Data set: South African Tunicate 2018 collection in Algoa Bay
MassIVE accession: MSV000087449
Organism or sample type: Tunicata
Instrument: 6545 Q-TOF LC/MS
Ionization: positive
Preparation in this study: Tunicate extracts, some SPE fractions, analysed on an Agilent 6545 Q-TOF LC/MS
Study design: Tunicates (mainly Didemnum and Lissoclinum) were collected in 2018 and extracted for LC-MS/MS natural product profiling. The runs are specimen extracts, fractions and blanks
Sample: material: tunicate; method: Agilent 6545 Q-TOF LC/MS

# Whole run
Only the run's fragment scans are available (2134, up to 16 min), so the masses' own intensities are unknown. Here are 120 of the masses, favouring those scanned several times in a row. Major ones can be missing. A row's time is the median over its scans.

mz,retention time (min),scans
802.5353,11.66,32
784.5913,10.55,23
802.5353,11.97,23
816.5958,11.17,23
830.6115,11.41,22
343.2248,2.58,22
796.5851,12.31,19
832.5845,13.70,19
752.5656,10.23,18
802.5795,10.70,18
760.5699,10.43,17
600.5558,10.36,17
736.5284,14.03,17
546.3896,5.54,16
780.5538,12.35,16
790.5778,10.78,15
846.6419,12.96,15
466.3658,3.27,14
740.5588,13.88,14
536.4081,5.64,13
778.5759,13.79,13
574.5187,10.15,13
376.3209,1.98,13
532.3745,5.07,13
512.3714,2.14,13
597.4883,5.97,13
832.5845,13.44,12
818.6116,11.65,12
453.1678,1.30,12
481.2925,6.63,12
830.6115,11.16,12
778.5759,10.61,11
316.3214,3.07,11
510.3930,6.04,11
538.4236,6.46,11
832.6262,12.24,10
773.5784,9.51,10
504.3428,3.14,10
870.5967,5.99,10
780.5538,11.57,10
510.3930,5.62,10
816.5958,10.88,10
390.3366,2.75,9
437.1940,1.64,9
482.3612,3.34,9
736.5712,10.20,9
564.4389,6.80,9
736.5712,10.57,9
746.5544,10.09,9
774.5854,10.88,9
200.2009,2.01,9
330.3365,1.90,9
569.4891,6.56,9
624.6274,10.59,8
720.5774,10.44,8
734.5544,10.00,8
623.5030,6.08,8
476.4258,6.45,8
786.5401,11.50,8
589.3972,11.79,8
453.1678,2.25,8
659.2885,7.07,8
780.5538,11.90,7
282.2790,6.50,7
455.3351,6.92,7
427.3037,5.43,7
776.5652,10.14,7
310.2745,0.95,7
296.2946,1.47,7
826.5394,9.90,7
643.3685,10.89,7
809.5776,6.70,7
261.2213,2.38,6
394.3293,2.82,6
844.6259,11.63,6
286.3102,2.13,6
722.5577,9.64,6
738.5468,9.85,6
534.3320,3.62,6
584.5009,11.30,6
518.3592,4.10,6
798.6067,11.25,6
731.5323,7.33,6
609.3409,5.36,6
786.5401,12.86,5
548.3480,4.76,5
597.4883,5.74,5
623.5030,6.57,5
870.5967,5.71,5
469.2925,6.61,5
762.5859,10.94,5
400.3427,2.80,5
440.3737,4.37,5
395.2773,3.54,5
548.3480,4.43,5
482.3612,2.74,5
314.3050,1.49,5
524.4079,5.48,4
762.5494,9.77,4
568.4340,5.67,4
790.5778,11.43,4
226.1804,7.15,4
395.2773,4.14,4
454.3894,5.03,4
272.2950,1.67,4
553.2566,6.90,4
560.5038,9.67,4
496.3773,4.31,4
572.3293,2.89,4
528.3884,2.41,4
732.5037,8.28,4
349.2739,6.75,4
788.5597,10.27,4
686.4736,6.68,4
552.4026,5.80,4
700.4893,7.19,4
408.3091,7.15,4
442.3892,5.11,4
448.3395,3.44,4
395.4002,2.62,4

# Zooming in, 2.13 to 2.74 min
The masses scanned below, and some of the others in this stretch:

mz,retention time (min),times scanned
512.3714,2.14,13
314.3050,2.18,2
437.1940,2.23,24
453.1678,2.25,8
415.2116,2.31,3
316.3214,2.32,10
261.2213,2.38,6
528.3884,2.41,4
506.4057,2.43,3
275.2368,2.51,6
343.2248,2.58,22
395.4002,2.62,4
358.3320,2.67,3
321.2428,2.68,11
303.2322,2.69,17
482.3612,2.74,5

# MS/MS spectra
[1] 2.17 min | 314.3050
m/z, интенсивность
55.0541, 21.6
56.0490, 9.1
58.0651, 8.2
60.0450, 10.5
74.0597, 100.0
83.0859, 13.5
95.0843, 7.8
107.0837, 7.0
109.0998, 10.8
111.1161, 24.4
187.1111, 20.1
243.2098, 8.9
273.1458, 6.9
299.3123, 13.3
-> Ion formula C19H40NO2+; adduct and structure open.
Fragment ions: 55.0541 = C4H7+ | 56.0490 = C3H6N+ | 58.0651 = C3H8N+ | 60.0450 = C2H6NO+ | 74.0597 = C3H8NO+ | 83.0859 = C6H11+ | 111.1161 = C8H15+

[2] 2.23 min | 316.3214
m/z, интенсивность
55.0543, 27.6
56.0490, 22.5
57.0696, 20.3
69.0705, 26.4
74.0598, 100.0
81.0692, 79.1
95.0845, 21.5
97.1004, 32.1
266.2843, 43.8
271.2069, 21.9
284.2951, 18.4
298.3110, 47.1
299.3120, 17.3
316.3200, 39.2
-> C19H42NO2+; most likely C19H41NO2 as [M+H]+. No structure assigned.
Chance of each structure for C19H41NO2 [M+H]+: 5% 1-O-hexadecyl-2-amino-glycerol, CCCCCCCCCCCCCCCCOCC(N)CO | 5% 2-amino-1-methoxyoctadecan-3-ol, CCCCCCCCCCCCCCCC(O)C(N)COC | 90% not listed
Fragment ions: 55.0543 = C4H7+ | 56.0490 = C3H6N+ | 57.0696 = C4H9+ | 69.0705 = C5H9+ | 74.0598 = C3H8NO+ | 81.0692 = C6H9+ | 97.1004 = C7H13+ | 266.2843 = C18H36N+ | 284.2951 = C18H38NO+ (loss of CH4O) | 298.3110 = C19H40NO+ (loss of H2O) | 316.3200 = C19H42NO2+ (precursor)

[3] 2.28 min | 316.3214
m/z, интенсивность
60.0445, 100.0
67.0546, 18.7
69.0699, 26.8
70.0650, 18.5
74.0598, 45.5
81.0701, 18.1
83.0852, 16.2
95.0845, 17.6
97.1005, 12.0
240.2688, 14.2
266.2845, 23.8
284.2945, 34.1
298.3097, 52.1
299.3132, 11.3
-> C19H42NO2+; most likely C19H41NO2 as [M+H]+. No structure assigned.
Fragment ions: 60.0445 = C2H6NO+ | 67.0546 = C5H7+ | 69.0699 = C5H9+ | 70.0650 = C4H8N+ | 74.0598 = C3H8NO+ | 81.0701 = C6H9+ | 83.0852 = C6H11+ | 95.0845 = C7H11+ | 97.1005 = C7H13+ | 240.2688 = C16H34N+ (loss of C3H8O2) | 266.2845 = C18H36N+ | 284.2945 = C18H38NO+ (loss of CH4O) | 298.3097 = C19H40NO+ (loss of H2O)

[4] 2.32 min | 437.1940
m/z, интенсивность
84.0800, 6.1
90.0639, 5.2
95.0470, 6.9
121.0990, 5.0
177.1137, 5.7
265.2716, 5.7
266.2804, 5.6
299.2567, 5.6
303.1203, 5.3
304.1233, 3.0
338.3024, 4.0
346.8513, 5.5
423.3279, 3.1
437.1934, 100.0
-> Low-mass fragments fit 84.0800 C5H10N+. Often a marker: 84.0800 (lysine or pipecolate immonium); isomers are possible. No confident formula. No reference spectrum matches.

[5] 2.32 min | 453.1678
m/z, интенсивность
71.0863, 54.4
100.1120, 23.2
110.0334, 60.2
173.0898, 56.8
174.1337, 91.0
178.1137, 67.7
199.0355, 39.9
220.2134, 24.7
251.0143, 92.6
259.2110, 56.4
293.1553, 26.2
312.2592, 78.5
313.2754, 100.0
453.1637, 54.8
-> Low-mass fragments fit 100.1120 C6H14N+, 71.0863 C5H11+. No confident formula. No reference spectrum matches.

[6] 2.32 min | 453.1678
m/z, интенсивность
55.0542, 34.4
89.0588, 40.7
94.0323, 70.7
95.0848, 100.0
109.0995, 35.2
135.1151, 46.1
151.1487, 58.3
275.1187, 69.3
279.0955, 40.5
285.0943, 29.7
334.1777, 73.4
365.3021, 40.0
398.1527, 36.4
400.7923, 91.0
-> Low-mass fragments fit 151.1487 C11H19+, 95.0848 C7H11+, 89.0588 C4H9O2+, 55.0542 C4H7+. Often a marker: 89.0588 (polyethylene glycol unit); isomers are possible. No confident formula. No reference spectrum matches.

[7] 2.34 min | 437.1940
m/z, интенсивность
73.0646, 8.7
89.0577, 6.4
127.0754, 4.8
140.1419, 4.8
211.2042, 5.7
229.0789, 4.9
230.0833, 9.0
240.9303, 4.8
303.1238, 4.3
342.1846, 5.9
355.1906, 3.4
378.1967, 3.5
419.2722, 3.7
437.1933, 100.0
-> Tentative composition C24H30NaO6+. This scan alone may not settle the call.

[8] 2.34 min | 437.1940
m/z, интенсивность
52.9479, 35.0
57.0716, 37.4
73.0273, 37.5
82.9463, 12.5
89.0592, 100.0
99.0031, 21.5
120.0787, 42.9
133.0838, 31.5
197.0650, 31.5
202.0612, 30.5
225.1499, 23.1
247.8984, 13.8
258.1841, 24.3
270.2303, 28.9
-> Tentative composition C24H30NaO6+. This scan alone may not settle the call.

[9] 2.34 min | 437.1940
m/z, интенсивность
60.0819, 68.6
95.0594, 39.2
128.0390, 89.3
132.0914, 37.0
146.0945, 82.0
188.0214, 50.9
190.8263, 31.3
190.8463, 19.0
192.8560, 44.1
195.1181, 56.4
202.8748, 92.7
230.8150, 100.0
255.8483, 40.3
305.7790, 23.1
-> Tentative composition C24H30NaO6+. This scan alone may not settle the call. Much of the strong signal is not assigned to this ion.

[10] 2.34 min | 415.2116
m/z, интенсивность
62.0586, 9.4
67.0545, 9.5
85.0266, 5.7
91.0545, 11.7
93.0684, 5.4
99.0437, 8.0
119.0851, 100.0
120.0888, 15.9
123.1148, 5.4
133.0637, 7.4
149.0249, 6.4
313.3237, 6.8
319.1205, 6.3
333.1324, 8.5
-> C24H31O6+; most likely C24H30O6 as [M+H]+. No structure assigned.
Fragment ions: 67.0545 = C5H7+ | 91.0545 = C7H7+ | 99.0437 = C5H7O2+ | 119.0851 = C9H11+ | 133.0637 = C9H9O+ | 333.1324 = C18H21O6+ (loss of C6H10)

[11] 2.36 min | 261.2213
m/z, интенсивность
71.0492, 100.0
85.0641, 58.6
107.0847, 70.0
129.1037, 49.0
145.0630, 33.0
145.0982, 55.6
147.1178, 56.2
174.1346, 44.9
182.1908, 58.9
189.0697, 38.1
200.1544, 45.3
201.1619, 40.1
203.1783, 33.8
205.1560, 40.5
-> Low-mass fragments fit 107.0847 C8H11+, 71.0492 C4H7O+. No confident formula. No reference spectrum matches.

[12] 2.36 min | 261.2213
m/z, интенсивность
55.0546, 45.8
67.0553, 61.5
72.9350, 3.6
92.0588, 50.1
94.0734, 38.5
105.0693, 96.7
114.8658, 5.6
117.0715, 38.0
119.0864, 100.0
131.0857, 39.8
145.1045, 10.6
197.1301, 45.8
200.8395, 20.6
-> C18H29O+; most likely C18H28O as [M+H]+. No structure assigned.
Fragment ions: 55.0546 = C4H7+ | 105.0693 = C8H9+ | 119.0864 = C9H11+ | 131.0857 = C10H11+

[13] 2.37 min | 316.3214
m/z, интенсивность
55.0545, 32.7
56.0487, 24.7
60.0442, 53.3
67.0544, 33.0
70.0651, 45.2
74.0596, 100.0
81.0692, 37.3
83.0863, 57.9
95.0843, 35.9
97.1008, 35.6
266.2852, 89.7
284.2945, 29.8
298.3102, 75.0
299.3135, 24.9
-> Tentative composition C19H42NO2+.
Fragment ions: 55.0545 = C4H7+ | 56.0487 = C3H6N+ | 60.0442 = C2H6NO+ | 67.0544 = C5H7+ | 70.0651 = C4H8N+ | 74.0596 = C3H8NO+ | 81.0692 = C6H9+ | 83.0863 = C6H11+ | 97.1008 = C7H13+ | 266.2852 = C18H36N+ | 284.2945 = C18H38NO+ (loss of CH4O) | 298.3102 = C19H40NO+ (loss of H2O)

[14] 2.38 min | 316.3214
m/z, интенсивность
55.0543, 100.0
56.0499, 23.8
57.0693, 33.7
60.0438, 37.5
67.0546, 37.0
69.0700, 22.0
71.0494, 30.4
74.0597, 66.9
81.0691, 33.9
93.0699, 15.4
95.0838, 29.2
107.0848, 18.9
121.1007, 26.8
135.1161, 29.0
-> Tentative composition C19H42NO2+.
Fragment ions: 55.0543 = C4H7+ | 56.0499 = C3H6N+ | 57.0693 = C4H9+ | 60.0438 = C2H6NO+ | 67.0546 = C5H7+ | 69.0700 = C5H9+ | 71.0494 = C4H7O+ | 74.0597 = C3H8NO+ | 81.0691 = C6H9+ | 93.0699 = C7H9+ | 107.0848 = C8H11+ | 121.1007 = C9H13+ | 135.1161 = C10H15+

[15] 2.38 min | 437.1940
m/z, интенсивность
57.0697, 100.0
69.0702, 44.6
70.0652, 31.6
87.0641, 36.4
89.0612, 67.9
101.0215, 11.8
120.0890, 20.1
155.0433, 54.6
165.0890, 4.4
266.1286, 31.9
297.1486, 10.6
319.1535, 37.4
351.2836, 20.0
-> Comes out with scan 10, and together they fit one molecule, C24H30O6, as [M+H]+ there and [M+Na]+ here. Going by this scan only: Low-mass fragments fit 70.0652 C4H8N+, 69.0702 C5H9+, 57.0697 C4H9+. Often a marker: 70.0652 (proline immonium); isomers are possible. No confident formula. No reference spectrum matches.

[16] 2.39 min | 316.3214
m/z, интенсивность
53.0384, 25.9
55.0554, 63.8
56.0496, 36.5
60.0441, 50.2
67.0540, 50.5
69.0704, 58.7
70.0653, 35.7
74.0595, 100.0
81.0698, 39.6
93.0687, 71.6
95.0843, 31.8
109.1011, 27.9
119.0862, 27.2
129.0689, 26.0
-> Tentative composition C19H42NO2+. This scan alone may not settle the call.

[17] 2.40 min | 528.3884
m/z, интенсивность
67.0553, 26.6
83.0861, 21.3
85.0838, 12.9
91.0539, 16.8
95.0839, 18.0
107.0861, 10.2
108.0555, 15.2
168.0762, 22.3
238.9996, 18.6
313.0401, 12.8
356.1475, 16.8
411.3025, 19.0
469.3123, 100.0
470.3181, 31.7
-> Low-mass fragments fit 168.0762 C7H10N3O2+, 107.0861 C8H11+, 91.0539 C7H7+, 83.0861 C6H11+. Often a marker: 91.0539 (benzyl or tropylium); isomers are possible. No confident formula. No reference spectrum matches.

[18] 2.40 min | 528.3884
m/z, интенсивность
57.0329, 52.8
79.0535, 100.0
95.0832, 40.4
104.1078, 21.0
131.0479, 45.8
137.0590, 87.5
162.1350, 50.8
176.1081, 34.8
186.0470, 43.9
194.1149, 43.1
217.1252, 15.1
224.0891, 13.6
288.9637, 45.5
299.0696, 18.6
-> Tentative composition C29H54NO7+.
Fragment ions: 57.0329 = C3H5O+ | 79.0535 = C6H7+ | 104.1078 = C5H14NO+ | 137.0590 = C8H9O2+

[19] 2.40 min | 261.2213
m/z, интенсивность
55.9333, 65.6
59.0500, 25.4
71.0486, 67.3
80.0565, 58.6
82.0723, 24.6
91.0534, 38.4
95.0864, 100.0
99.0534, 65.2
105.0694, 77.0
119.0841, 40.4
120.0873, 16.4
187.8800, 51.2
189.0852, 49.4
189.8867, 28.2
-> Tentative composition C18H29O+.

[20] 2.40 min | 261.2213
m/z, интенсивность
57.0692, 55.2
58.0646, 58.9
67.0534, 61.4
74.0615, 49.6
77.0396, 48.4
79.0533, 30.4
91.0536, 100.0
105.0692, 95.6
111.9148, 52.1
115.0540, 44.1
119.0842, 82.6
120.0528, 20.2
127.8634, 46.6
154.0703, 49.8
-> C18H29O+; most likely C18H28O as [M+H]+. No structure assigned.

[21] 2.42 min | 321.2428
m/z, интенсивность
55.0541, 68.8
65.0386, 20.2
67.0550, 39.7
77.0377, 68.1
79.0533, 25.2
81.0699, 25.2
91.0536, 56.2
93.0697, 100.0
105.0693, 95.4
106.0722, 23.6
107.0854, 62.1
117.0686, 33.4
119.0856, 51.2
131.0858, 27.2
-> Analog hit: Oxandrolone | CC12COC(=O)CC1CCC1C2CCC2(C)C1CCC2(C)O | [M+H]+ | delta +14.0157 | +CH2. Ion C20H33O3+, neutral C20H32O3. The link is tentative.
Fragment ions: 55.0541 = C4H7+ | 65.0386 = C5H5+ | 67.0550 = C5H7+ | 77.0377 = C6H5+ | 79.0533 = C6H7+ | 81.0699 = C6H9+ | 91.0536 = C7H7+ | 93.0697 = C7H9+ | 105.0693 = C8H9+ | 107.0854 = C8H11+ | 119.0856 = C9H11+ | 131.0858 = C10H11+

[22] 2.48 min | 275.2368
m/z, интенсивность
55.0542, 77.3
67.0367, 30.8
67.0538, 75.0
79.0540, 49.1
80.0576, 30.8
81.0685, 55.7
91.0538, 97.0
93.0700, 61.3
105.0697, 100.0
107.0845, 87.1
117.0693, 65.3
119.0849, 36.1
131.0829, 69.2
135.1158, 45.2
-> Ion formula C19H31O+; adduct and structure open.
Fragment ions: 55.0542 = C4H7+ | 67.0538 = C5H7+ | 79.0540 = C6H7+ | 91.0538 = C7H7+ | 93.0700 = C7H9+ | 105.0697 = C8H9+ | 107.0845 = C8H11+ | 117.0693 = C9H9+ | 119.0849 = C9H11+ | 135.1158 = C10H15+

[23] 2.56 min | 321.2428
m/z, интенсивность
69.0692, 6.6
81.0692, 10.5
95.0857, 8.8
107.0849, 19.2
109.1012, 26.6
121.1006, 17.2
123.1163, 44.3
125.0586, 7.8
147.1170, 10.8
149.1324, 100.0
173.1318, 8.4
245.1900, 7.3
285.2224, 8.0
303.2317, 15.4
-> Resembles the [M+H]+ spectrum of 7-ethenyl-1,4a,7-trimethyl-3,4,4b,5,6,9,10,10a-octahydro-2H-phenanthrene-1-carboxylic acid (C=CC1(C)C=C2CCC3C(C)(C(=O)O)CCCC3(C)C2CC1, m/z 303.2319); the precursor differs by +H2O. That gives C20H33O3+. Treat the relationship as a lead only.
Fragment ions: 69.0692 = C5H9+ | 81.0692 = C6H9+ | 95.0857 = C7H11+ | 107.0849 = C8H11+ | 109.1012 = C8H13+ | 121.1006 = C9H13+ | 123.1163 = C9H15+ | 147.1170 = C11H15+ | 149.1324 = C11H17+ | 173.1318 = C13H17+ | 285.2224 = C20H29O+ (loss of 2 H2O) | 303.2317 = C20H31O2+ (loss of H2O)

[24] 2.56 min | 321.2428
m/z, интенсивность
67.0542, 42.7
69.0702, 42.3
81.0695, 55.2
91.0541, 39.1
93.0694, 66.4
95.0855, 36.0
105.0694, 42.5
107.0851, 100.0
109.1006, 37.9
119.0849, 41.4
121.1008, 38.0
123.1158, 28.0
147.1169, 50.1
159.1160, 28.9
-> Ion formula C20H33O3+; adduct and structure open.
Fragment ions: 67.0542 = C5H7+ | 69.0702 = C5H9+ | 81.0695 = C6H9+ | 91.0541 = C7H7+ | 93.0694 = C7H9+ | 95.0855 = C7H11+ | 105.0694 = C8H9+ | 107.0851 = C8H11+ | 109.1006 = C8H13+ | 119.0849 = C9H11+ | 121.1008 = C9H13+ | 123.1158 = C9H15+ | 147.1169 = C11H15+ | 159.1160 = C12H15+

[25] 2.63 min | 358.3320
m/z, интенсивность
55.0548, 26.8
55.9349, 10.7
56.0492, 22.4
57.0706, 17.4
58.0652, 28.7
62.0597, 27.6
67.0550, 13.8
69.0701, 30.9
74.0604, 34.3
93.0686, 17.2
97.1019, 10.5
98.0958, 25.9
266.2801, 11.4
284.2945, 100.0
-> Ion formula C21H44NO3+; adduct and structure open.
Fragment ions: 55.0548 = C4H7+ | 56.0492 = C3H6N+ | 57.0706 = C4H9+ | 58.0652 = C3H8N+ | 62.0597 = C2H8NO+ | 67.0550 = C5H7+ | 69.0701 = C5H9+ | 74.0604 = C3H8NO+ | 97.1019 = C7H13+ | 98.0958 = C6H12N+ | 284.2945 = C18H38NO+ (loss of C3H6O2)

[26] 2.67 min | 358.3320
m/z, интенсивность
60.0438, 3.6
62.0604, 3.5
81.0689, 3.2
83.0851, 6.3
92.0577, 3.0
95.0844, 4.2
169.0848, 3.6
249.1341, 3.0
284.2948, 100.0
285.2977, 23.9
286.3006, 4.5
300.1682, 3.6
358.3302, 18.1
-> Ion formula C21H44NO3+; adduct and structure open.
Fragment ions: 83.0851 = C6H11+ | 284.2948 = C18H38NO+ (loss of C3H6O2) | 358.3302 = C21H44NO3+ (precursor)

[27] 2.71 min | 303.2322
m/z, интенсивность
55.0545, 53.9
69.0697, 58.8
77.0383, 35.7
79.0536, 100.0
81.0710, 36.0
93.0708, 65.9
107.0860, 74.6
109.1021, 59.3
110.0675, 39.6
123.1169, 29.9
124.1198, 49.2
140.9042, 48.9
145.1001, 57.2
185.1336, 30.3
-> Ion formula C20H31O2+; adduct and structure open.
Fragment ions: 55.0545 = C4H7+ | 69.0697 = C5H9+ | 77.0383 = C6H5+ | 79.0536 = C6H7+ | 93.0708 = C7H9+ | 107.0860 = C8H11+ | 109.1021 = C8H13+ | 123.1169 = C9H15+ | 145.1001 = C11H13+

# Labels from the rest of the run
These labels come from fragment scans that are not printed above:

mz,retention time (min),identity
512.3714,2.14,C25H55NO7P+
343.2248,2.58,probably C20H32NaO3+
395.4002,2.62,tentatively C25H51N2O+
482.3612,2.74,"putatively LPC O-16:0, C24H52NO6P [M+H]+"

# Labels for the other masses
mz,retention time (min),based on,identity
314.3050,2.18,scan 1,C19H40NO2+
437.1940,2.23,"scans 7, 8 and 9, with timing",probably [M+Na]+ of the molecule that gives 415.2116 (C24H30O6)
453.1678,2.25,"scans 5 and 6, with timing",probably [M+K]+ of the molecule that gives 415.2116 (C24H30O6)
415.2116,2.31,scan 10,probably C24H30O6 [M+H]+
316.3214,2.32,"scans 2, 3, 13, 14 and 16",probably C19H41NO2 [M+H]+
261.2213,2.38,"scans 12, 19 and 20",probably C18H28O [M+H]+
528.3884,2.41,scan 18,tentatively C29H54NO7+
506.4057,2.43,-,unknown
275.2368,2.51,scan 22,C19H31O+
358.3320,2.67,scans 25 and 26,C21H44NO3+
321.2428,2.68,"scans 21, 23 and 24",probably C20H32O3 [M+H]+
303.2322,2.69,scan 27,C20H31O2+

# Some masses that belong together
- At 2.31 min, 3 masses probably come from one molecule, C24H30O6: 415.2116 [M+H]+, 437.1940 [M+Na]+ and 453.1678 [M+K]+.